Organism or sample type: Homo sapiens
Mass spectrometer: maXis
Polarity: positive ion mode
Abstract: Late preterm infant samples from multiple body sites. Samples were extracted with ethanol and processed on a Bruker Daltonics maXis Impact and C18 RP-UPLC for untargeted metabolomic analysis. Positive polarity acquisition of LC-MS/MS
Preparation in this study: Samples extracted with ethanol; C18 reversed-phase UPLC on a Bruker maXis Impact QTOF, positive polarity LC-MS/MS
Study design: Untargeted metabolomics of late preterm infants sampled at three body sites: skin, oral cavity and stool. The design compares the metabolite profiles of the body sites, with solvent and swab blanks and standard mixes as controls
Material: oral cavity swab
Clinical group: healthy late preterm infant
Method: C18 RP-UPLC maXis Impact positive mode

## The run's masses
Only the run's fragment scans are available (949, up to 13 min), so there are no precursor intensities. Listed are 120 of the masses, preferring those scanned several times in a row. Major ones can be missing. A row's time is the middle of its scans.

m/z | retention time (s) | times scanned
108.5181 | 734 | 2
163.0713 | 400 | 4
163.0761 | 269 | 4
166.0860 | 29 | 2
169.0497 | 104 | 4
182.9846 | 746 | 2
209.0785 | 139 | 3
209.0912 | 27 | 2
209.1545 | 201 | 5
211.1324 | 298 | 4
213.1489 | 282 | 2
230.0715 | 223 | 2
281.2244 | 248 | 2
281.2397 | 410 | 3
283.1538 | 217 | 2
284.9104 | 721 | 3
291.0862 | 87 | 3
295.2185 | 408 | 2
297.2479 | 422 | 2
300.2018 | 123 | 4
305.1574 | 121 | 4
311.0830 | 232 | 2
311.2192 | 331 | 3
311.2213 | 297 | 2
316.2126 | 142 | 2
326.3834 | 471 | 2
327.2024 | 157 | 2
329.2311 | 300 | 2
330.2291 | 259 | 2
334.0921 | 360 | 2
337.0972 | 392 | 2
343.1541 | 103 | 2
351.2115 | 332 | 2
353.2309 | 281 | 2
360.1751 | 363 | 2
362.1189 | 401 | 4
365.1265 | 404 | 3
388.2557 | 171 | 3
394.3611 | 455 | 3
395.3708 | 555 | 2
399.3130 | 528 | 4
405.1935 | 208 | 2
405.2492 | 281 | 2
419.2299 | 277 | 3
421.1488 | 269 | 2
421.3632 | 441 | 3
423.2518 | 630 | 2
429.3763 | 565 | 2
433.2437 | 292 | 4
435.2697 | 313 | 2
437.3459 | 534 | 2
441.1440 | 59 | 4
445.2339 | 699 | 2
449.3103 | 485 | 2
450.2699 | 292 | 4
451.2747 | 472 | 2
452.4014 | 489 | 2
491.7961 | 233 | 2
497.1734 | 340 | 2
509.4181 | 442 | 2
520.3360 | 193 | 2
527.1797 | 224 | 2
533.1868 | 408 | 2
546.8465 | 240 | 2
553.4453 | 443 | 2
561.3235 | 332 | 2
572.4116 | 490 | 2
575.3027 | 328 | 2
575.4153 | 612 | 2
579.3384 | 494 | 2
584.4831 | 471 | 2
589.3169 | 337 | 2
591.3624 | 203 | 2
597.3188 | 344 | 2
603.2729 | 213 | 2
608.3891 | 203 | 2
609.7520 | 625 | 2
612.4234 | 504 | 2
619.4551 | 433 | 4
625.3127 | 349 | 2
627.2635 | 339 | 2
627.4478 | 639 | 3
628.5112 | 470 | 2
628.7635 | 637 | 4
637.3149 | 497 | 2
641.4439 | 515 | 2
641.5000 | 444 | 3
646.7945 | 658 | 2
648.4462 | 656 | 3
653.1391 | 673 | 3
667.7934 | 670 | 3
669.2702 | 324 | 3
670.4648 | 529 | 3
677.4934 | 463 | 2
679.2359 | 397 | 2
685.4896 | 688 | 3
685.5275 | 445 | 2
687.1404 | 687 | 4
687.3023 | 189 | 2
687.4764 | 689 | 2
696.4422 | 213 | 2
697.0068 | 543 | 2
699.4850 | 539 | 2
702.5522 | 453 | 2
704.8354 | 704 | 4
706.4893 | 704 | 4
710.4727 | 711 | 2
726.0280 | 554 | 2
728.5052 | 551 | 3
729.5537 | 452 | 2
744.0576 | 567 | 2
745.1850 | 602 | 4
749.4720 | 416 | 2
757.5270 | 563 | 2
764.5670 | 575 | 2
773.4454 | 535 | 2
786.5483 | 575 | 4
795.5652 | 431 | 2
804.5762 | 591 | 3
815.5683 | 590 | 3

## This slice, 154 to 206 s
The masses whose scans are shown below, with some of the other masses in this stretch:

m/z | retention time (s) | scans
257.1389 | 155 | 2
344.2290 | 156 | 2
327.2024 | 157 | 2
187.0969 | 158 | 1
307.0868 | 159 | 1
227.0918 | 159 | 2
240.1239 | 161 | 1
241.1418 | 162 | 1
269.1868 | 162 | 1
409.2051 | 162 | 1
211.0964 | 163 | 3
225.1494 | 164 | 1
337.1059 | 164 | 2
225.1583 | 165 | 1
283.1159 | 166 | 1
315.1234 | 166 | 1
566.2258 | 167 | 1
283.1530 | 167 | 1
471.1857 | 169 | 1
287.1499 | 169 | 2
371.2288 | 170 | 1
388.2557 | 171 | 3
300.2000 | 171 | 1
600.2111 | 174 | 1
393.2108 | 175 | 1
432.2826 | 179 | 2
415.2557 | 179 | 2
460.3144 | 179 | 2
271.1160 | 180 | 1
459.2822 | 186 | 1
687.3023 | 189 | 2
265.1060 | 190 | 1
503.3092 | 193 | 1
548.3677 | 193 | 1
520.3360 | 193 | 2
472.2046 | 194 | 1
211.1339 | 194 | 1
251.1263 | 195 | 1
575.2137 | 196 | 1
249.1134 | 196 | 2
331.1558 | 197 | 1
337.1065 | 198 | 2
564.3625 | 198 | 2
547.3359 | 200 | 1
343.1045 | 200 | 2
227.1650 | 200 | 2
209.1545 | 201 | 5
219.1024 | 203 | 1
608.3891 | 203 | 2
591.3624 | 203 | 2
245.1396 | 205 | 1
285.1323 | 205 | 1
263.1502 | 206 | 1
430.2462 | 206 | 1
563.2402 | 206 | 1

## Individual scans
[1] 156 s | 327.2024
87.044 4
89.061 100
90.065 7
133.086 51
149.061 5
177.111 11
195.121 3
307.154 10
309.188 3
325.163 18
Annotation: C14H30O8, seen as [M+H]+; assigned to heptaethylene glycol, OCCOCCOCCOCCOCCOCCOCCO. Estimated probability 0.96.
Peak formulas, by exact mass: 89.061 C4H9O2+ (*CCOCCO) | 133.086 C6H13O3+ (*CCOCCOCCO) | 149.061 C9H9O2+ | 177.111 C8H17O4+ (*CCOCCOCCOCCO)
Candidates for C14H30O8 [M+H]+, with the chance of each: heptaethylene glycol, OCCOCCOCCOCCOCCOCCOCCO (96%) | other (4%)

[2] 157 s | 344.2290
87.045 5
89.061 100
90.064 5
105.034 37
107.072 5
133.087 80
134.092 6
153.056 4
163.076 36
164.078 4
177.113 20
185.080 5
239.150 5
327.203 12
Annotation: Comes out with scan 1, and the two masses fit one molecule, C14H30O8, as [M+H]+ there and [M+NH4]+ here. Likely heptaethylene glycol, OCCOCCOCCOCCOCCOCCOCCO (C14H30O8, [M+NH4]+). Estimated probability 0.87.
Peak formulas, by exact mass: 87.045 C4H7O2+ | 89.061 C4H9O2+ (*CCOCCO) | 105.034 C7H5O+ | 107.072 C4H11O3+ (*OCCOCCO) | 133.087 C6H13O3+ (*CCOCCOCCO) | 163.076 C10H11O2+ | 177.113 C8H17O4+ (*CCOCCOCCOCCO) | 185.080 C9H13O4+ | 239.150 C10H23O6+ (*OCCOCCOCCOCCOCCO) | 327.203 C14H31O8+
Candidates for C14H30O8 [M+NH4]+, with the chance of each: heptaethylene glycol, OCCOCCOCCOCCOCCOCCOCCO (87%) | other (13%)

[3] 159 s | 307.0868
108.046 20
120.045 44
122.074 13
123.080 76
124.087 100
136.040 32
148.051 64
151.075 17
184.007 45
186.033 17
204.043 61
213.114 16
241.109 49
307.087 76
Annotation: Likely Cc1cc(C)nc(NS(=O)(=O)c2ccc(NC=O)cc2)n1 (C13H14N4O3S, [M+H]+). Estimated probability 0.71. Likely class: Benzene and substituted derivatives.
Peak formulas, by exact mass: 108.046 C6H6NO+ | 120.045 C7H6NO+ (*c1ccc(NC=O)cc1) | 123.080 C8H11O+ | 124.087 C6H10N3+ (*Nc1nc(C)cc(C)n1) | 136.040 C7H6NO2+ | 148.051 C7H6N3O+ | 151.075 C9H11O2+ | 184.007 C7H6NO3S+ (*S(=O)(=O)c1ccc(NC=O)cc1) | 186.033 C6H8N3O2S+ (*S(=O)(=O)Nc1nc(C)cc(C)n1) | 213.114 C12H13N4+ | 241.109 C13H13N4O+ | 307.087 C13H15N4O3S+ (precursor)
Candidates for C13H14N4O3S [M+H]+, with the chance of each: Cc1cc(C)nc(NS(=O)(=O)c2ccc(NC=O)cc2)n1 (71%) | other (29%)

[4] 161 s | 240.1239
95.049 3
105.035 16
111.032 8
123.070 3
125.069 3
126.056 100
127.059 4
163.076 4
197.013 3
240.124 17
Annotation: Ion formula probably C12H18NO4+. Estimated probability 0.62.
Peak formulas, by exact mass: 105.035 C7H5O+ | 126.056 C6H8NO2+ | 240.124 C12H18NO4+ (precursor)

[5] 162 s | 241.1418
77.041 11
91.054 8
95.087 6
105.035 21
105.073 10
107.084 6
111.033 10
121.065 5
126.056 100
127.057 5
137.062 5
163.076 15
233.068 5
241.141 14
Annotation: Ion formula probably C13H21O4+. The call may need more than this one scan. Much of the strong signal is not assigned to this ion.

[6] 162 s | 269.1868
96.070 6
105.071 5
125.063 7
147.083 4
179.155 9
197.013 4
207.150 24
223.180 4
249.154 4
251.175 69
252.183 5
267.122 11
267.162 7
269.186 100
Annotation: Ion formula C14H25N2O3+; adduct and structure open. A better scan would help confirm this. Estimated probability 0.94.
Peak formulas, by exact mass: 105.071 C8H9+ | 179.155 C11H19N2+ | 207.150 C12H19N2O+ | 223.180 C13H23N2O+ | 251.175 C14H23N2O2+ | 269.186 C14H25N2O3+ (precursor)

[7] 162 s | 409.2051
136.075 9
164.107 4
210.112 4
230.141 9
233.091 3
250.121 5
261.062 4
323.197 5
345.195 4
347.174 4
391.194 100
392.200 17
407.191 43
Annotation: Precursor loses H2O to 391.194. No formula scored well. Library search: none.

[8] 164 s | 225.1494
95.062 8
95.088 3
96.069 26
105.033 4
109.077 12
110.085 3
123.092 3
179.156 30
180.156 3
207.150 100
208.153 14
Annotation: Ion formula probably C13H21O3+. This ion alone may not settle the call. Much of the strong signal is not assigned to this ion.

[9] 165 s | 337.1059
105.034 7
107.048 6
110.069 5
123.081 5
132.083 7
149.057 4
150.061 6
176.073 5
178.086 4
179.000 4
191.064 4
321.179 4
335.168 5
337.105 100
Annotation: Ion formula probably C18H18NaO5+. A better scan would help confirm this.

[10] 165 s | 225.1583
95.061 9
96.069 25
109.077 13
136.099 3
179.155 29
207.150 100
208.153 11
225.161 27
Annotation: Tentatively 8-(1-methylimidazol-2-yl)octanoic acid, Cn1ccnc1CCCCCCCC(=O)O (C12H20N2O2, [M+H]+). Estimated probability 0.50.
Peak formulas, by exact mass: 95.061 C5H7N2+ | 109.077 C6H9N2+ | 179.155 C11H19N2+ | 207.150 C12H19N2O+ | 225.161 C12H21N2O2+ (precursor)
Candidates for C12H20N2O2 [M+H]+, with the chance of each: 8-(1-methylimidazol-2-yl)octanoic acid, Cn1ccnc1CCCCCCCC(=O)O (50%) | other (50%)

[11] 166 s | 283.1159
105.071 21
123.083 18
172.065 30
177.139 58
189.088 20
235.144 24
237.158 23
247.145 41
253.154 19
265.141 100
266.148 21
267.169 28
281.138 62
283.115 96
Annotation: Ion formula C12H20NaO6+; adduct and structure open. This ion alone may not settle the call. Much of the strong signal is not assigned to this ion.

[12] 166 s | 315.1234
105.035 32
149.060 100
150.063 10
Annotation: Tentatively Diethylene glycol dibenzoate, O=C(OCCOCCOC(=O)c1ccccc1)c1ccccc1 (C18H18O5, [M+H]+). Estimated probability 0.56.
Peak formulas, by exact mass: 105.035 C7H5O+ | 149.060 C9H9O2+
Candidates for C18H18O5 [M+H]+, with the chance of each: Diethylene glycol dibenzoate, O=C(OCCOCCOC(=O)c1ccccc1)c1ccccc1 (56%) | other (44%)

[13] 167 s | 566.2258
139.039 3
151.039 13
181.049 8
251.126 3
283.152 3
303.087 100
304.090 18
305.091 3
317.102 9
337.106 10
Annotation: Ion formula probably C27H36NO12+. Estimated probability 0.68.
Peak formulas, by exact mass: 151.039 C8H7O3+ | 181.049 C9H9O4+ | 303.087 C16H15O6+ | 317.102 C17H17O6+

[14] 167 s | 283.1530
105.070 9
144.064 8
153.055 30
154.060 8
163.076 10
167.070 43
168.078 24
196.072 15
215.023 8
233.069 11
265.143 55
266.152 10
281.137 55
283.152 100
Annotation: Ion formula probably C15H23O5+. Estimated probability 0.54.
Peak formulas, by exact mass: 105.070 C8H9+ | 153.055 C8H9O3+ | 163.076 C10H11O2+ | 167.070 C9H11O3+ | 265.143 C15H21O4+ | 283.152 C15H23O5+ (precursor)

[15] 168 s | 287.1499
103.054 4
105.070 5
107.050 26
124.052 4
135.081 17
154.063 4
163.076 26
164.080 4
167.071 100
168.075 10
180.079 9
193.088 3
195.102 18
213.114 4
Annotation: Tentatively COc1cc(CCCO)cc(OC)c1OC(CO)CO (C14H22O6, [M+H]+). Estimated probability 0.65.
Peak formulas, by exact mass: 105.070 C8H9+ | 107.050 C7H7O+ | 135.081 C9H11O+ | 167.071 C9H11O3+ | 195.102 C11H15O3+
Candidates for C14H22O6 [M+H]+, with the chance of each: COc1cc(CCCO)cc(OC)c1OC(CO)CO (65%) | other (35%)

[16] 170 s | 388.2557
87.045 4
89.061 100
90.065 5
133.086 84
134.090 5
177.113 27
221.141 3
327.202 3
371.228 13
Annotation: Likely Octaethylene glycol, OCCOCCOCCOCCOCCOCCOCCOCCO (C16H34O9, [M+NH4]+). Estimated probability 0.89. Likely class: Organooxygen compounds.
Peak formulas, by exact mass: 89.061 C4H9O2+ (*CCOCCO) | 133.086 C6H13O3+ (*CCOCCOCCO) | 177.113 C8H17O4+ (*CCOCCOCCOCCO) | 371.228 C16H35O9+
Candidates for C16H34O9 [M+NH4]+, with the chance of each: Octaethylene glycol, OCCOCCOCCOCCOCCOCCOCCOCCO (89%) | other (11%)

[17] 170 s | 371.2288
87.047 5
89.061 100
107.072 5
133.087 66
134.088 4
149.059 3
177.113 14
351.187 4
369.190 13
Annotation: Comes out with scan 16, and together they fit one molecule, C16H34O9, as [M+NH4]+ there and [M+H]+ here. Likely Octaethylene glycol, OCCOCCOCCOCCOCCOCCOCCOCCO (C16H34O9, [M+H]+). Estimated probability 0.90.
Peak formulas, by exact mass: 89.061 C4H9O2+ (*CCOCCO) | 107.072 C4H11O3+ (*OCCOCCO) | 133.087 C6H13O3+ (*CCOCCOCCO) | 177.113 C8H17O4+ (*CCOCCOCCOCCO)
Candidates for C16H34O9 [M+H]+, with the chance of each: Octaethylene glycol, OCCOCCOCCOCCOCCOCCOCCOCCO (90%) | other (10%)

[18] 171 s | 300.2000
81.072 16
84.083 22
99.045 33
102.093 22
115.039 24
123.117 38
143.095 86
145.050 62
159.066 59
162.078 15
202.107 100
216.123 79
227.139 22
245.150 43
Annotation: Ion formula probably C12H30NO7+. The call may need more than this one scan. Estimated probability 0.66.
Peak formulas, by exact mass: 81.072 C6H9+ | 99.045 C5H7O2+ | 115.039 C5H7O3+ | 123.117 C9H15+ | 145.050 C6H9O4+ | 159.066 C7H11O4+ | 162.078 C6H12NO4+ | 202.107 C9H16NO4+ | 216.123 C10H18NO4+

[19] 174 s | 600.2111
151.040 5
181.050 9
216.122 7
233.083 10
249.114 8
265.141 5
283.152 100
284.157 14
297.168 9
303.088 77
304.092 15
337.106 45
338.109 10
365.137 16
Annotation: Formula candidates: C30H34NO12+, score 0.14. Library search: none.

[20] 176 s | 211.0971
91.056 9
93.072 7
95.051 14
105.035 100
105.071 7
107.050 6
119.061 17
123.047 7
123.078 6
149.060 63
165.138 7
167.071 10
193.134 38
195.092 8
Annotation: C11H15O4+; most likely C11H14O4 as [M+H]+. No structure assigned. Estimated probability 0.89.
Peak formulas, by exact mass: 91.056 C7H7+ | 95.051 C6H7O+ | 105.035 C7H5O+ | 105.071 C8H9+ | 107.050 C7H7O+ | 149.060 C9H9O2+ | 167.071 C9H11O3+
Candidates for C11H14O4 [M+H]+, with the chance of each: 2-(2-Hydroxyethoxy)ethyl benzoate, O=C(OCCOCCO)c1ccccc1 (39%) | 2-(methoxymethoxy)ethyl benzoate, COCOCCOC(=O)c1ccccc1 (26%) | 2,3-dihydroxybutyl benzoate, CC(O)C(O)COC(=O)c1ccccc1 (5%) | other (30%)

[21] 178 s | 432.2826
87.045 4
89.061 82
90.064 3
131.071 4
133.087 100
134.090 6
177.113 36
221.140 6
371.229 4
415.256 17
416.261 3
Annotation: Likely Nonaethylene glycol, OCCOCCOCCOCCOCCOCCOCCOCCOCCO (C18H38O10, [M+NH4]+). Estimated probability 0.88.
Peak formulas, by exact mass: 89.061 C4H9O2+ (*CCOCCO) | 133.087 C6H13O3+ (*CCOCCOCCO) | 177.113 C8H17O4+ (*CCOCCOCCOCCO) | 221.140 C10H21O5+ (*CCOCCOCCOCCOCCO) | 415.256 C18H39O10+
Candidates for C18H38O10 [M+NH4]+, with the chance of each: Nonaethylene glycol, OCCOCCOCCOCCOCCOCCOCCOCCOCCO (88%) | other (12%)

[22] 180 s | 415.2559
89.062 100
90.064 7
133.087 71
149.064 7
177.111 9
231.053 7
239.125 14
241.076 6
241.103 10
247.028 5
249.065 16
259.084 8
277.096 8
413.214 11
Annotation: Comes out with scan 21, and the two masses fit one molecule, C18H38O10, as [M+NH4]+ there and [M+H]+ here. Likely Nonaethylene glycol, OCCOCCOCCOCCOCCOCCOCCOCCOCCO (C18H38O10, [M+H]+). Estimated probability 0.79.
Peak formulas, by exact mass: 89.062 C4H9O2+ (*CCOCCO) | 133.087 C6H13O3+ (*CCOCCOCCO) | 177.111 C8H17O4+ (*CCOCCOCCOCCO)
Candidates for C18H38O10 [M+H]+, with the chance of each: Nonaethylene glycol, OCCOCCOCCOCCOCCOCCOCCOCCOCCO (79%) | other (21%)

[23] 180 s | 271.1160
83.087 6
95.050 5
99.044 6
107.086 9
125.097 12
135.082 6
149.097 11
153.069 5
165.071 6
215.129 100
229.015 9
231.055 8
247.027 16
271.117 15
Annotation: Low-mass fragments fit 83.087 C6H11+. Formula candidates: C13H19O6+, score 0.16. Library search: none.

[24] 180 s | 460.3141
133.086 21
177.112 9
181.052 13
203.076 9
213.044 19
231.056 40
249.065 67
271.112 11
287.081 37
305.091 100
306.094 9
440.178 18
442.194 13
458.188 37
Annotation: Ion formula probably C20H46NO10+. A better scan would help confirm this. Much of the strong signal is not assigned to this ion.

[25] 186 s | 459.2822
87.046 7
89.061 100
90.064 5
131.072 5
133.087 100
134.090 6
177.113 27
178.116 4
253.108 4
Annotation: Likely decaethylene glycol, OCCOCCOCCOCCOCCOCCOCCOCCOCCOCCO (C20H42O11, [M+H]+). Estimated probability 0.89.
Peak formulas, by exact mass: 87.046 C4H7O2+ | 89.061 C4H9O2+ (*CCOCCO) | 131.072 C6H11O3+ | 133.087 C6H13O3+ (*CCOCCOCCO) | 177.113 C8H17O4+ (*CCOCCOCCOCCO)
Candidates for C20H42O11 [M+H]+, with the chance of each: decaethylene glycol, OCCOCCOCCOCCOCCOCCOCCOCCOCCOCCO (89%) | other (11%)

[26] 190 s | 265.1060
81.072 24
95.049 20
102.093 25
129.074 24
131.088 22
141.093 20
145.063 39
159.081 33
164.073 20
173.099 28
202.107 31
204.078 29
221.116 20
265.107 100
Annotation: Ion formula probably C14H17O5+. A better scan would help confirm this.

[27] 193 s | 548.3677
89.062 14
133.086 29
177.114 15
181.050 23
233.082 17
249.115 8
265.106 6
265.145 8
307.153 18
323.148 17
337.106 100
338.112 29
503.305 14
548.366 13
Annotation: Ion formula C24H54NO12+; adduct and structure open. A better scan would help confirm this. Much of the strong signal is not assigned to this ion.

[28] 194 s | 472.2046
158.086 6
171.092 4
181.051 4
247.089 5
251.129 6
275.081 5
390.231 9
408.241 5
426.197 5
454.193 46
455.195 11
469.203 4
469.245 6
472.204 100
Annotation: Precursor loses H2O to 454.193, CH2O2 to 426.197. Formula candidates: C22H36NO6P2+, score 0.13. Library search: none.

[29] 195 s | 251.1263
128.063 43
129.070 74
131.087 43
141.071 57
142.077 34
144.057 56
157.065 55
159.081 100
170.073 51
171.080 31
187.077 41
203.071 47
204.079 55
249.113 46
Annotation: Formula candidates: C14H19O4+, score 0.34. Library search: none. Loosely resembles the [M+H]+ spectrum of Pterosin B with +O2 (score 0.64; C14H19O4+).

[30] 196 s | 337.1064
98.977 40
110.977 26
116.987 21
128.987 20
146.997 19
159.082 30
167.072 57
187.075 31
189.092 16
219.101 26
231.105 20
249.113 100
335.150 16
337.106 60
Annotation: Likely calcium adduct ion: CaC11H23NO8+. Estimated probability 0.63.

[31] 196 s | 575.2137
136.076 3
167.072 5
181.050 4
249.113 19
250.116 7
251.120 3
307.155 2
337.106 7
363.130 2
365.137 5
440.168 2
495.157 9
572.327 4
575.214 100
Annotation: Likely Lyoniside, COc1cc(C2c3c(cc(OC)c(O)c3OC)CC(CO)C2COC2OCC(O)C(O)C2O)cc(OC)c1O or a close isomer (C27H36O12, [M+Na]+). Estimated probability 0.77.
Peak formulas, by exact mass: 167.072 C9H11O3+ | 181.050 C9H9O4+ | 337.106 C18H18NaO5+ | 365.137 C20H22NaO5+ | 495.157 C23H27O12+ | 575.214 C27H36NaO12+ (precursor)
Candidates for C27H36O12 [M+Na]+, with the chance of each: Lyoniside, COc1cc(C2c3c(cc(OC)c(O)c3OC)CC(CO)C2COC2OCC(O)C(O)C2O)cc(OC)c1O (25%) | COc1cc(C2c3c(cc(OC)c(OC4OCC(O)C(O)C4O)c3OC)CC(CO)C2CO)cc(OC)c1O (5%) | other (70%)

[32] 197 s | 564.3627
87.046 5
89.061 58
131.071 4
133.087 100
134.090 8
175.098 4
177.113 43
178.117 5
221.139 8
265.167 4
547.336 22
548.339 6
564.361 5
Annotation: [M+NH4]+ of dodecaethylene glycol (C24H50O13); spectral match. C(COCCOCCO)OCCOCCOCCOCCOCCOCCOCCOCCOCCO.
Peak formulas, by exact mass: 87.046 C4H7O2+ | 89.061 C4H9O2+ (*CCOCCO) | 131.071 C6H11O3+ | 133.087 C6H13O3+ (*CCOCCOCCO) | 175.098 C8H15O4+ | 177.113 C8H17O4+ (*CCOCCOCCOCCO) | 221.139 C10H21O5+ (*CCOCCOCCOCCOCCO) | 265.167 C12H25O6+ (*CCOCCOCCOCCOCCOCCO) | 547.336 C24H51O13+ | 564.361 C24H54NO13+ (precursor)

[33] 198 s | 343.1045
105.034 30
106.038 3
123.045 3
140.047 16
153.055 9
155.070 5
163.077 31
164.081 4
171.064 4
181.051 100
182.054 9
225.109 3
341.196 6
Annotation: Tentatively COc1cc(C(=O)OCC2OC(O)C(O)C(O)C2O)cc(OC)c1O or a related isomer (C15H20O10, [M+H-H2O]+). Estimated probability 0.51.
Peak formulas, by exact mass: 105.034 C7H5O+ | 153.055 C8H9O3+ | 155.070 C8H11O3+ | 163.077 C10H11O2+ | 181.051 C9H9O4+
Candidates for C15H20O10 [M+H-H2O]+, with the chance of each: COc1cc(C(=O)OCC2OC(O)C(O)C(O)C2O)cc(OC)c1O (30%) | Benzoic acid + 1O, 2MeO, O-Hex, COc1cc(C(=O)OC2OC(CO)C(O)C(O)C2O)cc(OC)c1O (8%) | COc1cc(C(=O)OC2C(O)OC(CO)C(O)C2O)cc(OC)c1O (5%) | COc1cc(C(=O)OC2C(O)C(O)OC(CO)C2O)cc(OC)c1O (in silico) (4%) | other (53%)

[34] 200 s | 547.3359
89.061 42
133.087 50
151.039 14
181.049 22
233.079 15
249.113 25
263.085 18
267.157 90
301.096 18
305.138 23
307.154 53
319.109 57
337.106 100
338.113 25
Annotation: Comes out with scan 32, and the two masses fit one molecule, C24H50O13, as [M+NH4]+ there and [M+H]+ here. That would make the ion C24H51O13+.

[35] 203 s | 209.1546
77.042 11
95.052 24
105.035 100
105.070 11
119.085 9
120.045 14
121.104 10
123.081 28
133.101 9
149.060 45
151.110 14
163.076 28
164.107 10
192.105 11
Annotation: Ion formula probably C13H21O2+. Much of the strong signal is not assigned to this ion.

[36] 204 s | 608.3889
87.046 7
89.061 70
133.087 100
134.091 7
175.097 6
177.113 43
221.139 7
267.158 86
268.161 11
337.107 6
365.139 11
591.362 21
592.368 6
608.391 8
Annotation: Likely HO-PEG13-OH, OCCOCCOCCOCCOCCOCCOCCOCCOCCOCCOCCOCCOCCO (C26H54O14, [M+NH4]+). Estimated probability 0.72.
Peak formulas, by exact mass: 87.046 C4H7O2+ | 89.061 C4H9O2+ (*CCOCCO) | 133.087 C6H13O3+ (*CCOCCOCCO) | 175.097 C8H15O4+ | 177.113 C8H17O4+ (*CCOCCOCCOCCO) | 221.139 C10H21O5+ (*CCOCCOCCOCCOCCO) | 267.158 C15H23O4+ | 591.362 C26H55O14+ | 608.391 C26H58NO14+ (precursor)
Candidates for C26H54O14 [M+NH4]+, with the chance of each: HO-PEG13-OH, OCCOCCOCCOCCOCCOCCOCCOCCOCCOCCOCCOCCOCCO (72%) | other (28%)

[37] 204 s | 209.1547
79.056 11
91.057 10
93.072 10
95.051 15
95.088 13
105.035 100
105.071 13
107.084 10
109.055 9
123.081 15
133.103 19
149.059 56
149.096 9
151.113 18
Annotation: Ion formula C13H21O2+; adduct and structure open. A better scan would help confirm this. Estimated probability 0.98.
Peak formulas, by exact mass: 79.056 C6H7+ | 93.072 C7H9+ | 95.051 C6H7O+ | 105.035 C7H5O+ | 105.071 C8H9+ | 123.081 C8H11O+ | 133.103 C10H13+ | 149.096 C10H13O+ | 151.113 C10H15O+

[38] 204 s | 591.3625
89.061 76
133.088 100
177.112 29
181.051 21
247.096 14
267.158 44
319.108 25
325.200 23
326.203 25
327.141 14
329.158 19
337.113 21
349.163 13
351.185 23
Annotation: Elutes with scan 36, and together they fit one molecule, C26H54O14, as [M+NH4]+ there and [M+H]+ here. Likely HO-PEG13-OH, OCCOCCOCCOCCOCCOCCOCCOCCOCCOCCOCCOCCOCCO (C26H54O14, [M+H]+). Estimated probability 0.85.
Peak formulas, by exact mass: 89.061 C4H9O2+ (*CCOCCO) | 133.088 C6H13O3+ (*CCOCCOCCO) | 177.112 C8H17O4+ (*CCOCCOCCOCCO) | 181.051 C9H9O4+ | 247.096 C14H15O4+ | 267.158 C15H23O4+ | 319.108 C13H19O9+
Candidates for C26H54O14 [M+H]+, with the chance of each: HO-PEG13-OH, OCCOCCOCCOCCOCCOCCOCCOCCOCCOCCOCCOCCOCCO (85%) | other (15%)

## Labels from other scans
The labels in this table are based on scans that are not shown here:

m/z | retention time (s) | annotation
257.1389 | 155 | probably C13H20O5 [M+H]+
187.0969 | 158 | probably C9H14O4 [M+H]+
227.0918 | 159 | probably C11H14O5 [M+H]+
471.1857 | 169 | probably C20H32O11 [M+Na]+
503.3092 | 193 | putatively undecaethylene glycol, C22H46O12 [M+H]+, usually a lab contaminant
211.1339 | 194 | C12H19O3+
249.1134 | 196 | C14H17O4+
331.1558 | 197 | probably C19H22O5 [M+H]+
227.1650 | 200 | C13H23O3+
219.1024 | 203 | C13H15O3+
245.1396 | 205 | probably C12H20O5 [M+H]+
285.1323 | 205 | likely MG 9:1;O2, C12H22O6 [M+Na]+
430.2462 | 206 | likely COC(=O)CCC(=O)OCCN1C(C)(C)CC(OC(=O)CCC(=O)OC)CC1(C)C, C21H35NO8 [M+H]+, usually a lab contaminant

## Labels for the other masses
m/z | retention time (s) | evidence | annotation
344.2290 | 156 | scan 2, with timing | probably [M+NH4]+ of the molecule that gives 327.2024 (heptaethylene glycol), usually a lab contaminant
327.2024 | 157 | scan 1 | heptaethylene glycol, C14H30O8 [M+H]+, usually a lab contaminant
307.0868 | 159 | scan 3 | likely Cc1cc(C)nc(NS(=O)(=O)c2ccc(NC=O)cc2)n1, C13H14N4O3S [M+H]+
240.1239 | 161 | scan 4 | tentatively C12H18NO4+
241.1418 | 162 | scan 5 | tentatively C13H21O4+ (the spectrum may be mixed)
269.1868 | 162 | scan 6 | probably C14H25N2O3+
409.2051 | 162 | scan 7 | unknown
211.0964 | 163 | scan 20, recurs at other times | probably C11H14O4 [M+H]+ (perhaps background, or a peak's tail)
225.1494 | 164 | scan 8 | tentatively C13H21O3+ (the spectrum may be mixed)
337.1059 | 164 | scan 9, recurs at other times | tentatively C18H18NaO5+ (perhaps background, or a peak's tail)
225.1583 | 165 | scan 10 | tentatively 8-(1-methylimidazol-2-yl)octanoic acid, C12H20N2O2 [M+H]+
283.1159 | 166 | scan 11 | probably C12H20NaO6+ (the spectrum may be mixed)
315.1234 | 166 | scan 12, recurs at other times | tentatively Diethylene glycol dibenzoate, C18H18O5 [M+H]+, usually a lab contaminant (perhaps background, or a peak's tail)
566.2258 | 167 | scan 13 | tentatively C27H36NO12+
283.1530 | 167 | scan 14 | tentatively C15H23O5+
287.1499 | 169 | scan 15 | tentatively COc1cc(CCCO)cc(OC)c1OC(CO)CO, C14H22O6 [M+H]+
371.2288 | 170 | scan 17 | likely Octaethylene glycol, C16H34O9 [M+H]+, usually a lab contaminant
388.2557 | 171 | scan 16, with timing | probably [M+NH4]+ of the molecule that gives 371.2288 (likely Octaethylene glycol), usually a lab contaminant
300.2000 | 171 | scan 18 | tentatively C12H30NO7+
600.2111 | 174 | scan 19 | unknown
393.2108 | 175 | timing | probably [M+Na]+ of the molecule that gives 371.2288 (likely Octaethylene glycol), usually a lab contaminant
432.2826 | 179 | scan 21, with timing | probably [M+NH4]+ of the molecule that gives 415.2557 (likely Nonaethylene glycol), usually a lab contaminant
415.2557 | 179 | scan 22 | likely Nonaethylene glycol, C18H38O10 [M+H]+, usually a lab contaminant
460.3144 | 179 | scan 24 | tentatively C20H46NO10+ (the spectrum may be mixed)
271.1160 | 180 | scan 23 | unknown
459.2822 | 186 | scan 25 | likely decaethylene glycol, C20H42O11 [M+H]+, usually a lab contaminant
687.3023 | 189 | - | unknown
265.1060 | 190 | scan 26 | tentatively C14H17O5+
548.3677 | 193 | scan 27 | probably C24H54NO12+ (the spectrum may be mixed)
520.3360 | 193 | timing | probably [M+NH4]+ of the molecule that gives 503.3092 (putatively undecaethylene glycol), usually a lab contaminant
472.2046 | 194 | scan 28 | unknown
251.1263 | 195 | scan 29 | unknown
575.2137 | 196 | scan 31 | likely Lyoniside or an isomer, C27H36O12 [M+Na]+
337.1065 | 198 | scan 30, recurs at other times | probably a calcium adduct ion (perhaps background, or a peak's tail)
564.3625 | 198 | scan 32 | putatively dodecaethylene glycol, C24H50O13 [M+NH4]+, usually a lab contaminant
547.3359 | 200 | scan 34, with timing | probably [M+H]+ of the molecule that gives 564.3625 (putatively dodecaethylene glycol), usually a lab contaminant
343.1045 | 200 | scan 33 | tentatively COc1cc(C(=O)OCC2OC(O)C(O)C(O)C2O)cc(OC)c1O or an isomer, C15H20O10 [M+H-H2O]+
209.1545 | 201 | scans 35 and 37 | tentatively C13H21O2+ (the spectrum may be mixed)
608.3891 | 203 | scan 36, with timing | probably [M+NH4]+ of the molecule that gives 591.3624 (likely HO-PEG13-OH), usually a lab contaminant
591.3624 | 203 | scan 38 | likely HO-PEG13-OH, C26H54O14 [M+H]+, usually a lab contaminant
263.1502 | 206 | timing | probably [M+H]+ of the molecule that gives 285.1323 (likely MG 9:1;O2)
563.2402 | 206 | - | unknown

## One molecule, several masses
- At 157 s, 2 masses probably come from one molecule, heptaethylene glycol (C14H30O8), usually a lab contaminant: 327.2024 [M+H]+ and 344.2290 [M+NH4]+.
- At 170 s, 3 masses probably come from one molecule, likely Octaethylene glycol (C16H34O9), usually a lab contaminant: 371.2288 [M+H]+, 393.2108 [M+Na]+ and 388.2557 [M+NH4]+.
- At 179 s, 2 masses probably come from one molecule, likely Nonaethylene glycol (C18H38O10), usually a lab contaminant: 415.2557 [M+H]+ and 432.2826 [M+NH4]+.
- At 193 s, 2 masses probably come from one molecule, putatively undecaethylene glycol (C22H46O12), usually a lab contaminant: 503.3092 [M+H]+ and 520.3360 [M+NH4]+.
- At 198 s, 2 masses probably come from one molecule, putatively dodecaethylene glycol (C24H50O13), usually a lab contaminant: 564.3625 [M+NH4]+ and 547.3359 [M+H]+.
- At 203 s, 2 masses probably come from one molecule, likely HO-PEG13-OH (C26H54O14), usually a lab contaminant: 591.3624 [M+H]+ and 608.3891 [M+NH4]+.
- At 205 s, 2 masses probably come from one molecule, likely MG 9:1;O2 (C12H22O6): 285.1323 [M+Na]+ and 263.1502 [M+H]+.